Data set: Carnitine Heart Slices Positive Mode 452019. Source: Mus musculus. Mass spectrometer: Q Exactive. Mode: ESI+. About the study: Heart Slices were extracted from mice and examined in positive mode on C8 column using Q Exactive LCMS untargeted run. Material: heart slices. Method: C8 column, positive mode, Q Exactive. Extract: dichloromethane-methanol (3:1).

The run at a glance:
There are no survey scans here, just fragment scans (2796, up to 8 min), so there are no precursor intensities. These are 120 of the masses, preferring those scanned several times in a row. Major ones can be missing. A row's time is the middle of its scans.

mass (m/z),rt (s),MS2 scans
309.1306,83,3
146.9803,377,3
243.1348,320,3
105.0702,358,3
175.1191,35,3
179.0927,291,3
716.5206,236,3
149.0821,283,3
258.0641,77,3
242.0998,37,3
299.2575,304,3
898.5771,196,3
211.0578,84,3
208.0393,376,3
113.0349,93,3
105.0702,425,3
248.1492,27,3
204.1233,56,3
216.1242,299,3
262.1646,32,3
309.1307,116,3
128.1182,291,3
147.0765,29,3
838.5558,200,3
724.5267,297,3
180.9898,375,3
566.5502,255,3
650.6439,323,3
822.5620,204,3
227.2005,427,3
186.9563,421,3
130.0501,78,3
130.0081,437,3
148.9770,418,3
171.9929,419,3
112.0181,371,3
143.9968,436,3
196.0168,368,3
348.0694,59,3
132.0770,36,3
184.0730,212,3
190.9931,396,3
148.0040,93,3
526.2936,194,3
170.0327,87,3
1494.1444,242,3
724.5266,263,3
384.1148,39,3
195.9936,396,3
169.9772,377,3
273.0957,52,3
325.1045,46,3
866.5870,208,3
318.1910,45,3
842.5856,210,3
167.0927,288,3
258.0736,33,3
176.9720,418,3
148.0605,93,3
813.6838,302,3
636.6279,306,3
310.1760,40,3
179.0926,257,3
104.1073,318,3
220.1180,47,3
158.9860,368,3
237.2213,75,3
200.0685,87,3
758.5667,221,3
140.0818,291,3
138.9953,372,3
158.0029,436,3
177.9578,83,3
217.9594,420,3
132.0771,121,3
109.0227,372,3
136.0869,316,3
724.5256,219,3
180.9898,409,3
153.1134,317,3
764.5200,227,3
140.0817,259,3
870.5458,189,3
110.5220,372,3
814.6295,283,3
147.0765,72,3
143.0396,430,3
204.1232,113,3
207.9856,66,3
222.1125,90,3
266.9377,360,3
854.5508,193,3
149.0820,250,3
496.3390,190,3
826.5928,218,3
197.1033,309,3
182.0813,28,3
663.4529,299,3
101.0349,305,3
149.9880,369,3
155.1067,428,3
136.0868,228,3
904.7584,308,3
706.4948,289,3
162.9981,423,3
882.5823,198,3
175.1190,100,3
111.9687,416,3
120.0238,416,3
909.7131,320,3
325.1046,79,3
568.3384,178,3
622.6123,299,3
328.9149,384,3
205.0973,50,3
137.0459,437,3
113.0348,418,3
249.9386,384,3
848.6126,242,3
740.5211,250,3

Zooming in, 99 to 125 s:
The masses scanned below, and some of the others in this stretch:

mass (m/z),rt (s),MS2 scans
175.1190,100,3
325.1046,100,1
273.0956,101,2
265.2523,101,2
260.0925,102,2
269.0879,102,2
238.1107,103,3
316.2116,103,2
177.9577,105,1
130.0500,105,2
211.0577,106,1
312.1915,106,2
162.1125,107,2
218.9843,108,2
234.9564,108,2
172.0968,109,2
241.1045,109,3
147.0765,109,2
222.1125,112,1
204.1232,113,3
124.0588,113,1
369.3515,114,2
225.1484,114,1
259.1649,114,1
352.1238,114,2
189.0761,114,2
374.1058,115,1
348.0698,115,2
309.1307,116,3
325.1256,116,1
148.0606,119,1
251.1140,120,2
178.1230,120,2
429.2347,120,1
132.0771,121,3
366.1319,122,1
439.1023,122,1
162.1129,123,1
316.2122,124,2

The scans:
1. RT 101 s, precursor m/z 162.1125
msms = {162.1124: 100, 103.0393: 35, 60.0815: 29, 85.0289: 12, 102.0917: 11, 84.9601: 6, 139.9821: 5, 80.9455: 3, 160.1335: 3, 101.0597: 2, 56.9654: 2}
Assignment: C7H15NO3, [M+H]+: Carnitine or an isomer (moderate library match). C[N+](C)(C)CC(O)CC(=O)[O-]. (Organic nitrogen compounds > Organonitrogen compounds).
Annotated peaks: 162.1124 C7H16NO3+ precursor | 103.0393 C4H7O3+ (C3H9N lost) | 102.0917 C5H12NO+ (C2H4O2 lost) | 85.0289 C4H5O2+ | 60.0815 C3H10N+ (C4H6O3 lost)

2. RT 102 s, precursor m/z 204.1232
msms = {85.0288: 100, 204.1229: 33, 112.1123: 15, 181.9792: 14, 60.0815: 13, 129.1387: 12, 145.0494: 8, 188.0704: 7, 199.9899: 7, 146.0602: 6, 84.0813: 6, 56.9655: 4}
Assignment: Formula C9H17NO4, ion [M+H]+. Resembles Acetylcarnitine (CC(=O)OC(CC(=O)[O-])C[N+](C)(C)C) but not peak for peak; possibly an isomer. Compound class: Lipids and lipid-like molecules > Fatty Acyls.
Annotated peaks: 204.1229 C9H18NO4+ precursor | 145.0494 C6H9O4+ (C3H9N lost) | 85.0288 C4H5O2+ (C5H13NO2 lost) | 84.0813 C5H10N+ (C4H8O4 lost) | 60.0815 C3H10N+ (C6H8O4 lost)

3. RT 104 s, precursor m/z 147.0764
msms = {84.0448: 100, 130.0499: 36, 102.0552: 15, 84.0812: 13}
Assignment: C5H10N2O3, seen as [M+H]+. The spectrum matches Glutamine, N=C(O)CCC(N)C(=O)O (MSI level 2). (Organic acids and derivatives > Carboxylic acids and derivatives).
Annotated peaks: 130.0499 C5H8NO3+ (NH3 lost) | 102.0552 C4H8NO2+ (CH3NO lost) | 84.0448 C4H6NO+ (CH5NO2 lost)

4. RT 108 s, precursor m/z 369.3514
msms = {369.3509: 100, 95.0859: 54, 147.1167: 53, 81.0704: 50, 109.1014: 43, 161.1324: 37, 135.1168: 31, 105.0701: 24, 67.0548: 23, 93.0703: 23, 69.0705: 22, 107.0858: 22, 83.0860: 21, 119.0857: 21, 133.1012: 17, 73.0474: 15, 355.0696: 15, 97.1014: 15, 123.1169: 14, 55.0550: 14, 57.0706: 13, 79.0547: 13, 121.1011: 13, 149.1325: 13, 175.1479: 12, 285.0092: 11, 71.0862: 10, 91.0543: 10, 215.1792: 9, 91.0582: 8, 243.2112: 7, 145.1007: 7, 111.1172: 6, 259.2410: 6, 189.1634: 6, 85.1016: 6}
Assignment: Ion formula C27H45+; adduct and structure open. Class: Steroids and steroid derivatives.
Ranked candidates: Cholestan-3-One, CC(C)CCCC(C)C1CCC2C3CCC4CC(=O)CCC4(C)C3CCC12C as [M+H-H2O]+: 0.18 | 5-beta-cholestan-3-beta,6-beta-diol, CC(C)CCCC(C)C1CCC2C3CC(O)C4CC(O)CCC4(C)C3CCC12C as [M+H-2H2O]+: 0.07 | 5beta-cholestane-3alpha,7alpha-diol, CC(C)CCCC(C)C1CCC2C3C(O)CC4CC(O)CCC4(C)C3CCC12C as [M+H-2H2O]+: 0.06 | 5alpha-Hydroxycholesterol, CC(C)CCCC(C)C1CCC2C3CCC4(O)CC(O)CCC4(C)C3CCC12C as [M+H-2H2O]+: 0.06 | CC(C)CCCC(C)C1CCC2C3CCC4CC(O)CC(O)C4(C)C3CCC12C as [M+H-2H2O]+: 0.05 | something else: 0.58
Annotated peaks: 369.3509 C27H45+ precursor | 243.2112 C18H27+ (C9H18 lost) | 215.1792 C16H23+ (C11H22 lost) | 189.1634 C14H21+ (C13H24 lost) | 175.1479 C13H19+ (C14H26 lost) | 161.1324 C12H17+ | 149.1325 C11H17+ | 147.1167 C11H15+ | 145.1007 C11H13+ | 135.1168 C10H15+ | 133.1012 C10H13+ | 123.1169 C9H15+ | 121.1011 C9H13+ | 119.0857 C9H11+ | 111.1172 C8H15+ | 109.1014 C8H13+ | 107.0858 C8H11+ | 105.0701 C8H9+ | 97.1014 C7H13+ | 95.0859 C7H11+ | 93.0703 C7H9+ | 91.0543 C7H7+ | 85.1016 C6H13+ | 83.0860 C6H11+ | 81.0704 C6H9+ | 79.0547 C6H7+ | 71.0862 C5H11+ | 69.0705 C5H9+ | 67.0548 C5H7+ | 57.0706 C4H9+ | 55.0550 C4H7+

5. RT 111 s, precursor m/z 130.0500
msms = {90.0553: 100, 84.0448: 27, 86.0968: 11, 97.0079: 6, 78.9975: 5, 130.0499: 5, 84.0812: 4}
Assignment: Appears at about the same time as scan 3, and the two masses fit one molecule, C5H10N2O3, as [M+H]+ there and [M+H-NH3]+ here. So this ion is probably C5H8NO3+.
Ranked candidates for C5H7NO3 [M+H]+: Pyroglutamic acid, O=C1CCC(C(=O)O)N1: 0.13 | something else: 0.87
Annotated peaks: 130.0499 C5H8NO3+ precursor | 84.0448 C4H6NO+ (CH2O2 lost)

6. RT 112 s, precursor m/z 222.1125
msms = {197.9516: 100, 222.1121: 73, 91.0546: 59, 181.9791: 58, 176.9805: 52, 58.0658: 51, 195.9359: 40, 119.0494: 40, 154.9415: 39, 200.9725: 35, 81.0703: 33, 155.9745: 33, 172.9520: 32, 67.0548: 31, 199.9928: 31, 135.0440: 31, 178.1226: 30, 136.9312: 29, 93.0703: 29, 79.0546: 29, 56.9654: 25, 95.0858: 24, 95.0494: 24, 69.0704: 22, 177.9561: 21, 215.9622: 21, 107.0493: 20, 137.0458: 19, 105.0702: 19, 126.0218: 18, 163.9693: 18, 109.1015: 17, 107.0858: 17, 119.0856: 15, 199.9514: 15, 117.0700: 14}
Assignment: Ion formula C12H16NO3+; adduct and structure open. This scan alone may not settle the call.

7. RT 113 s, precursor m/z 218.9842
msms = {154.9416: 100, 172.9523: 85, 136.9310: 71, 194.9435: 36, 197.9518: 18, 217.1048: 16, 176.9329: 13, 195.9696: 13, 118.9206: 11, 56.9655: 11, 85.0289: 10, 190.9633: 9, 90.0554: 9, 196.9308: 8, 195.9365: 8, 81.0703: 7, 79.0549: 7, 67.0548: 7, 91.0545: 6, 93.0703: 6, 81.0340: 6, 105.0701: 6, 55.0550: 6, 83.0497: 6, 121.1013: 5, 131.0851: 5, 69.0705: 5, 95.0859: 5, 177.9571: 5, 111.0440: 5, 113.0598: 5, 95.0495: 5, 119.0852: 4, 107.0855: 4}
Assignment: Likely inorganic or metal-containing ion.

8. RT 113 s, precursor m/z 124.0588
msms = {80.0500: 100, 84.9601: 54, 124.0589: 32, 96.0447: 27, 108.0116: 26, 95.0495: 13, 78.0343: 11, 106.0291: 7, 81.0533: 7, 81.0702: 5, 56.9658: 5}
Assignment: Not annotated.

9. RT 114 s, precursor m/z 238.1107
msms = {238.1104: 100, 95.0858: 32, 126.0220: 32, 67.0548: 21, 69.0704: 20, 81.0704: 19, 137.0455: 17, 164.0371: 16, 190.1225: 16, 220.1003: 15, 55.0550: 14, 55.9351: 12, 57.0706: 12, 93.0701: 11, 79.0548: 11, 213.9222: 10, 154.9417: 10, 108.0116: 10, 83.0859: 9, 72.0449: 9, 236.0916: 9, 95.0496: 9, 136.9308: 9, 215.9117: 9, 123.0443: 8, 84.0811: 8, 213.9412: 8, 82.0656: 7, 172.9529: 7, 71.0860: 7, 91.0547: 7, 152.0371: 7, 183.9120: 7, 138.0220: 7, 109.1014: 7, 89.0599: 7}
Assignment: Best ion formula, uncertain: C9H20NO4S+. The call may need more than this one scan.
Annotated peaks: 238.1104 C9H20NO4S+ precursor | 220.1003 C9H18NO3S+ (H2O lost) | 164.0371 C5H10NO3S+ (C4H10O lost) | 152.0371 C4H10NO3S+ (C5H10O lost) | 138.0220 C3H8NO3S+ (C6H12O lost) | 126.0220 C2H8NO3S+ (C7H12O lost) | 123.0443 C7H7O2+ | 109.1014 C8H13+ | 108.0116 C2H6NO2S+ (C7H14O2 lost) | 95.0858 C7H11+ | 95.0496 C6H7O+ | 93.0701 C7H9+ | 91.0547 C7H7+ | 89.0599 C4H9O2+ (C5H11NO2S lost) | 84.0811 C5H10N+ (C4H10O4S lost) | 83.0859 C6H11+ (C3H9NO4S lost) | 82.0656 C5H8N+ | 81.0704 C6H9+ | 79.0548 C6H7+ | 72.0449 C3H6NO+ (C6H14O3S lost) | 71.0860 C5H11+ (C4H9NO4S lost) | 69.0704 C5H9+ (C4H11NO4S lost) | 67.0548 C5H7+ | 57.0706 C4H9+ (C5H11NO4S lost) | 55.0550 C4H7+ (C5H13NO4S lost)

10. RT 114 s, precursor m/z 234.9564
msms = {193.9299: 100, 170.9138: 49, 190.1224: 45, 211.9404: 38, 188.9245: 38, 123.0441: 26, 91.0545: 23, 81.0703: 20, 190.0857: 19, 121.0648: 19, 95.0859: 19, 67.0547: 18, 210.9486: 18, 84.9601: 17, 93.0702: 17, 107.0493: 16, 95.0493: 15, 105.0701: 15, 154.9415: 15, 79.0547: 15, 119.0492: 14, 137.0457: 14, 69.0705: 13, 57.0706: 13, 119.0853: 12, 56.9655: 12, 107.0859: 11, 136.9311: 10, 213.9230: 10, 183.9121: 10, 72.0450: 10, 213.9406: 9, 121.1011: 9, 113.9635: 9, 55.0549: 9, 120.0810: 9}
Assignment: Probably not a sample metabolite as such: iron adduct ion, FeC5H8N2O3Cl+. This scan alone may not settle the call.

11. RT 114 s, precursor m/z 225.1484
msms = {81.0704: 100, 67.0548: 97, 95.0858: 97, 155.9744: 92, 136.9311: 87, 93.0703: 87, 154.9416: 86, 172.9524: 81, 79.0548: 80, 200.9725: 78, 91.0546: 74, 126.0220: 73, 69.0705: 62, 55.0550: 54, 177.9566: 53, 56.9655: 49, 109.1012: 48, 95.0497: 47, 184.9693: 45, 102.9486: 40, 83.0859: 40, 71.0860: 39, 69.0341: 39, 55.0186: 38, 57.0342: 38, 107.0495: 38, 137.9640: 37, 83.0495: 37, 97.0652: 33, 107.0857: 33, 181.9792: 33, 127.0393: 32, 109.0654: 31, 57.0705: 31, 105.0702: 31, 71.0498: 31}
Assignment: Low-mass fragments fit 127.0393 C6H7O3+, 109.1012 C8H13+, 109.0654 C7H9O+, 107.0857 C8H11+, 107.0495 C7H7O+, 105.0702 C8H9+, 97.0652 C6H9O+, 95.0858 C7H11+, 95.0497 C6H7O+, 93.0703 C7H9+, 91.0546 C7H7+, 83.0859 C6H11+, 83.0495 C5H7O+, 81.0704 C6H9+, 79.0548 C6H7+, 71.0860 C5H11+, 71.0498 C4H7O+, 69.0705 C5H9+, 69.0341 C4H5O+, 67.0548 C5H7+, 57.0705 C4H9+, 57.0342 C3H5O+, 55.0550 C4H7+, 55.0186 C3H3O+.

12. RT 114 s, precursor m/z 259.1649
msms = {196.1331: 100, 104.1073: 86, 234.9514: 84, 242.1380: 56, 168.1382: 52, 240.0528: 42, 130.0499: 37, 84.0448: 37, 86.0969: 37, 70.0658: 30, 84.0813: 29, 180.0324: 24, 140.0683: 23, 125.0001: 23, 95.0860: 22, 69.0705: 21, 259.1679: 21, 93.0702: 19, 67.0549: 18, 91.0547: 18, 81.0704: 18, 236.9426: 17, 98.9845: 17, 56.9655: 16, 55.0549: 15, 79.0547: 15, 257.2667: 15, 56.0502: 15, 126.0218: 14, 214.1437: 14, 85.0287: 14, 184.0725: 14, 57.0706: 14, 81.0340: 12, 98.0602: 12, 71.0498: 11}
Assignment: Best ion formula, uncertain: C12H23N2O4+. Class: Carboxylic acids and derivatives.
Annotated peaks: 259.1679 C12H23N2O4+ precursor | 214.1437 C11H20NO3+ (CH3NO lost) | 196.1331 C11H18NO2+ (CH5NO2 lost) | 168.1382 C10H18NO+ (C2H5NO3 lost) | 130.0499 C5H8NO3+ (C7H15NO lost) | 104.1073 C5H14NO+ (C7H9NO3 lost) | 98.0602 C5H8NO+ (C7H15NO3 lost) | 95.0860 C7H11+ (C5H12N2O4 lost) | 93.0702 C7H9+ (C5H14N2O4 lost) | 91.0547 C7H7+ | 86.0969 C5H12N+ (C7H11NO4 lost) | 85.0287 C4H5O2+ (C8H18N2O2 lost) | 84.0813 C5H10N+ (C7H13NO4 lost) | 84.0448 C4H6NO+ (C8H17NO3 lost) | 81.0704 C6H9+ (C6H14N2O4 lost) | 81.0340 C5H5O+ (C7H18N2O3 lost) | 79.0547 C6H7+ (C6H16N2O4 lost) | 71.0498 C4H7O+ (C8H16N2O3 lost) | 70.0658 C4H8N+ (C8H15NO4 lost) | 69.0705 C5H9+ (C7H14N2O4 lost) | 67.0549 C5H7+ (C7H16N2O4 lost) | 57.0706 C4H9+ | 56.0502 C3H6N+ | 55.0549 C4H7+

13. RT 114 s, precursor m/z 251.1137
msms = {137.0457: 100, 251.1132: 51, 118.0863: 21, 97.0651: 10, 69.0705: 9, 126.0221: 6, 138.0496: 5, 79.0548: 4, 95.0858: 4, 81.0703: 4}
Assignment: Best ion formula, uncertain: C11H15N4O3+. This scan alone may not settle the call.
Annotated peaks: 251.1132 C11H15N4O3+ precursor | 137.0457 C5H5N4O+ (C6H10O2 lost) | 118.0863 C5H12NO2+ (C6H3N3O lost) | 97.0651 C6H9O+ (C5H6N4O2 lost) | 95.0858 C7H11+ (C4H4N4O3 lost) | 81.0703 C6H9+ (C5H6N4O3 lost) | 79.0548 C6H7+ (C5H8N4O3 lost) | 69.0705 C5H9+ (C6H6N4O3 lost)

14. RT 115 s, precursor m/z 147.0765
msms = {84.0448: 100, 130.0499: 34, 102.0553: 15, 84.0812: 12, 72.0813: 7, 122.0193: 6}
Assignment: Putatively Glutamine (C5H10N2O3, [M+H]+): N=C(O)CCC(N)C(=O)O. (Organic acids and derivatives / Carboxylic acids and derivatives).
Annotated peaks: 130.0499 C5H8NO3+ (NH3 lost) | 102.0553 C4H8NO2+ (CH3NO lost) | 84.0448 C4H6NO+ (CH5NO2 lost)

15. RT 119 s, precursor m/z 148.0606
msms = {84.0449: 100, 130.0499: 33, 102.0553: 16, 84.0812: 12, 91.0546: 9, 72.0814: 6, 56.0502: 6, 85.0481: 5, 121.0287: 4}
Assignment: [M+H]+ of C5H9NO4: glutamic acid, NC(CCC(=O)O)C(=O)O. Class: Carboxylic acids and derivatives.
Ranked candidates for C5H9NO4 [M+H]+: glutamic acid, NC(CCC(=O)O)C(=O)O: 0.95 | something else: 0.05
Annotated peaks: 130.0499 C5H8NO3+ (H2O lost) | 102.0553 C4H8NO2+ (CH2O2 lost) | 84.0449 C4H6NO+ (CH2O2 + H2O lost) | 56.0502 C3H6N+ (C2H4O4 lost)

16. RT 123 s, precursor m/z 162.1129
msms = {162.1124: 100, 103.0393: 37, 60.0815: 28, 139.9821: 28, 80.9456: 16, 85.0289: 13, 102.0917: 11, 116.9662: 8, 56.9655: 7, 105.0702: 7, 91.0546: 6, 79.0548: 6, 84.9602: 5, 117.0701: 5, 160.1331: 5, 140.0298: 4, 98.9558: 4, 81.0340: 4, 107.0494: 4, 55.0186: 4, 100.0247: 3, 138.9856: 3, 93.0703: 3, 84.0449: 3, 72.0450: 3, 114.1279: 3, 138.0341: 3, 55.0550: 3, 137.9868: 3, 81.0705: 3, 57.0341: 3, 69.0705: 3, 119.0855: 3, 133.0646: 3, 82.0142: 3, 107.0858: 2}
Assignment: Ion formula C7H16NO3+; adduct and structure open.
Annotated peaks: 162.1124 C7H16NO3+ precursor | 103.0393 C4H7O3+ (C3H9N lost) | 102.0917 C5H12NO+ (C2H4O2 lost) | 91.0546 C7H7+ | 85.0289 C4H5O2+ | 84.0449 C4H6NO+ | 81.0705 C6H9+ | 81.0340 C5H5O+ | 79.0548 C6H7+ | 72.0450 C3H6NO+ (C4H10O2 lost) | 69.0705 C5H9+ (C2H7NO3 lost) | 60.0815 C3H10N+ (C4H6O3 lost) | 57.0341 C3H5O+ (C4H11NO2 lost) | 55.0550 C4H7+ (C3H9NO3 lost) | 55.0186 C3H3O+

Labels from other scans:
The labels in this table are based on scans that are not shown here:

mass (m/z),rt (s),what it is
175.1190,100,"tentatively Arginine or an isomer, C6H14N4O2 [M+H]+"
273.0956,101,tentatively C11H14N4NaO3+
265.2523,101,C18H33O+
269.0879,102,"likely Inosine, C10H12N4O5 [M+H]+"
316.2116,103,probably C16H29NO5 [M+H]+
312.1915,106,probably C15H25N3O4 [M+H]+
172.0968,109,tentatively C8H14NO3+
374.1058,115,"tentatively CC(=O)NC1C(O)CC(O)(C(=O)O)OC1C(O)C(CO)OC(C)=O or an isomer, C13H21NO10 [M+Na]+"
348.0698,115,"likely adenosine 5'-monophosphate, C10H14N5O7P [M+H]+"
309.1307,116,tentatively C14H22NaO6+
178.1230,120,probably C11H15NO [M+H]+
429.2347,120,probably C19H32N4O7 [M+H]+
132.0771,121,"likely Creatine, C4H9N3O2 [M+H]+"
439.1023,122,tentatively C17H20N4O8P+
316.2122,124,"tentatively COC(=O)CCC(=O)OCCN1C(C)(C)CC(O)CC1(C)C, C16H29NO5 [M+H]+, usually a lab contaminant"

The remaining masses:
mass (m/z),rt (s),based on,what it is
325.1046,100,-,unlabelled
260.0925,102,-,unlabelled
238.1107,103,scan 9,tentatively C9H20NO4S+
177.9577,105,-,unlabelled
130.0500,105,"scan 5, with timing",probably [M+H-NH3]+ of the molecule that gives 147.0765 (putatively Glutamine)
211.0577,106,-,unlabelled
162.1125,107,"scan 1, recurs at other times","tentatively Carnitine or an isomer, C7H15NO3 [M+H]+ (perhaps background, or a peak's tail)"
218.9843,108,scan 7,probably an inorganic or metal-containing ion
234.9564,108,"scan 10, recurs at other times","probably an iron adduct ion (perhaps background, or a peak's tail)"
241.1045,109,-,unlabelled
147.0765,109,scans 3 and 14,"putatively Glutamine, C5H10N2O3 [M+H]+"
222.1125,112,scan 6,probably C12H16NO3+
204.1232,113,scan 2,"tentatively Acetylcarnitine or an isomer, C9H17NO4 [M+H]+"
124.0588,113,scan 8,unlabelled
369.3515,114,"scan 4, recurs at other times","C27H45+ (perhaps background, or a peak's tail)"
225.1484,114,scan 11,unlabelled
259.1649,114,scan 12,tentatively C12H23N2O4+
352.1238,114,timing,probably [M+H]+ of the molecule that gives 374.1058 (C13H21NO10)
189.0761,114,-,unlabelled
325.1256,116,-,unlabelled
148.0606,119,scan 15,"glutamic acid, C5H9NO4 [M+H]+"
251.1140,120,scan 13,tentatively C11H15N4O3+
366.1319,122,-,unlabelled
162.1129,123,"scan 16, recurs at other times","C7H16NO3+ (perhaps background, or a peak's tail)"

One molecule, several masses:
- At 109 s, 2 masses probably come from one molecule, putatively Glutamine (C5H10N2O3): 147.0765 [M+H]+ and 130.0500 [M+H-NH3]+.
- At 115 s, 2 masses probably come from one molecule, tentatively CC(=O)NC1C(O)CC(O)(C(=O)O)OC1C(O)C(CO)OC(C)=O or an isomer (C13H21NO10): 374.1058 [M+Na]+ and 352.1238 [M+H]+.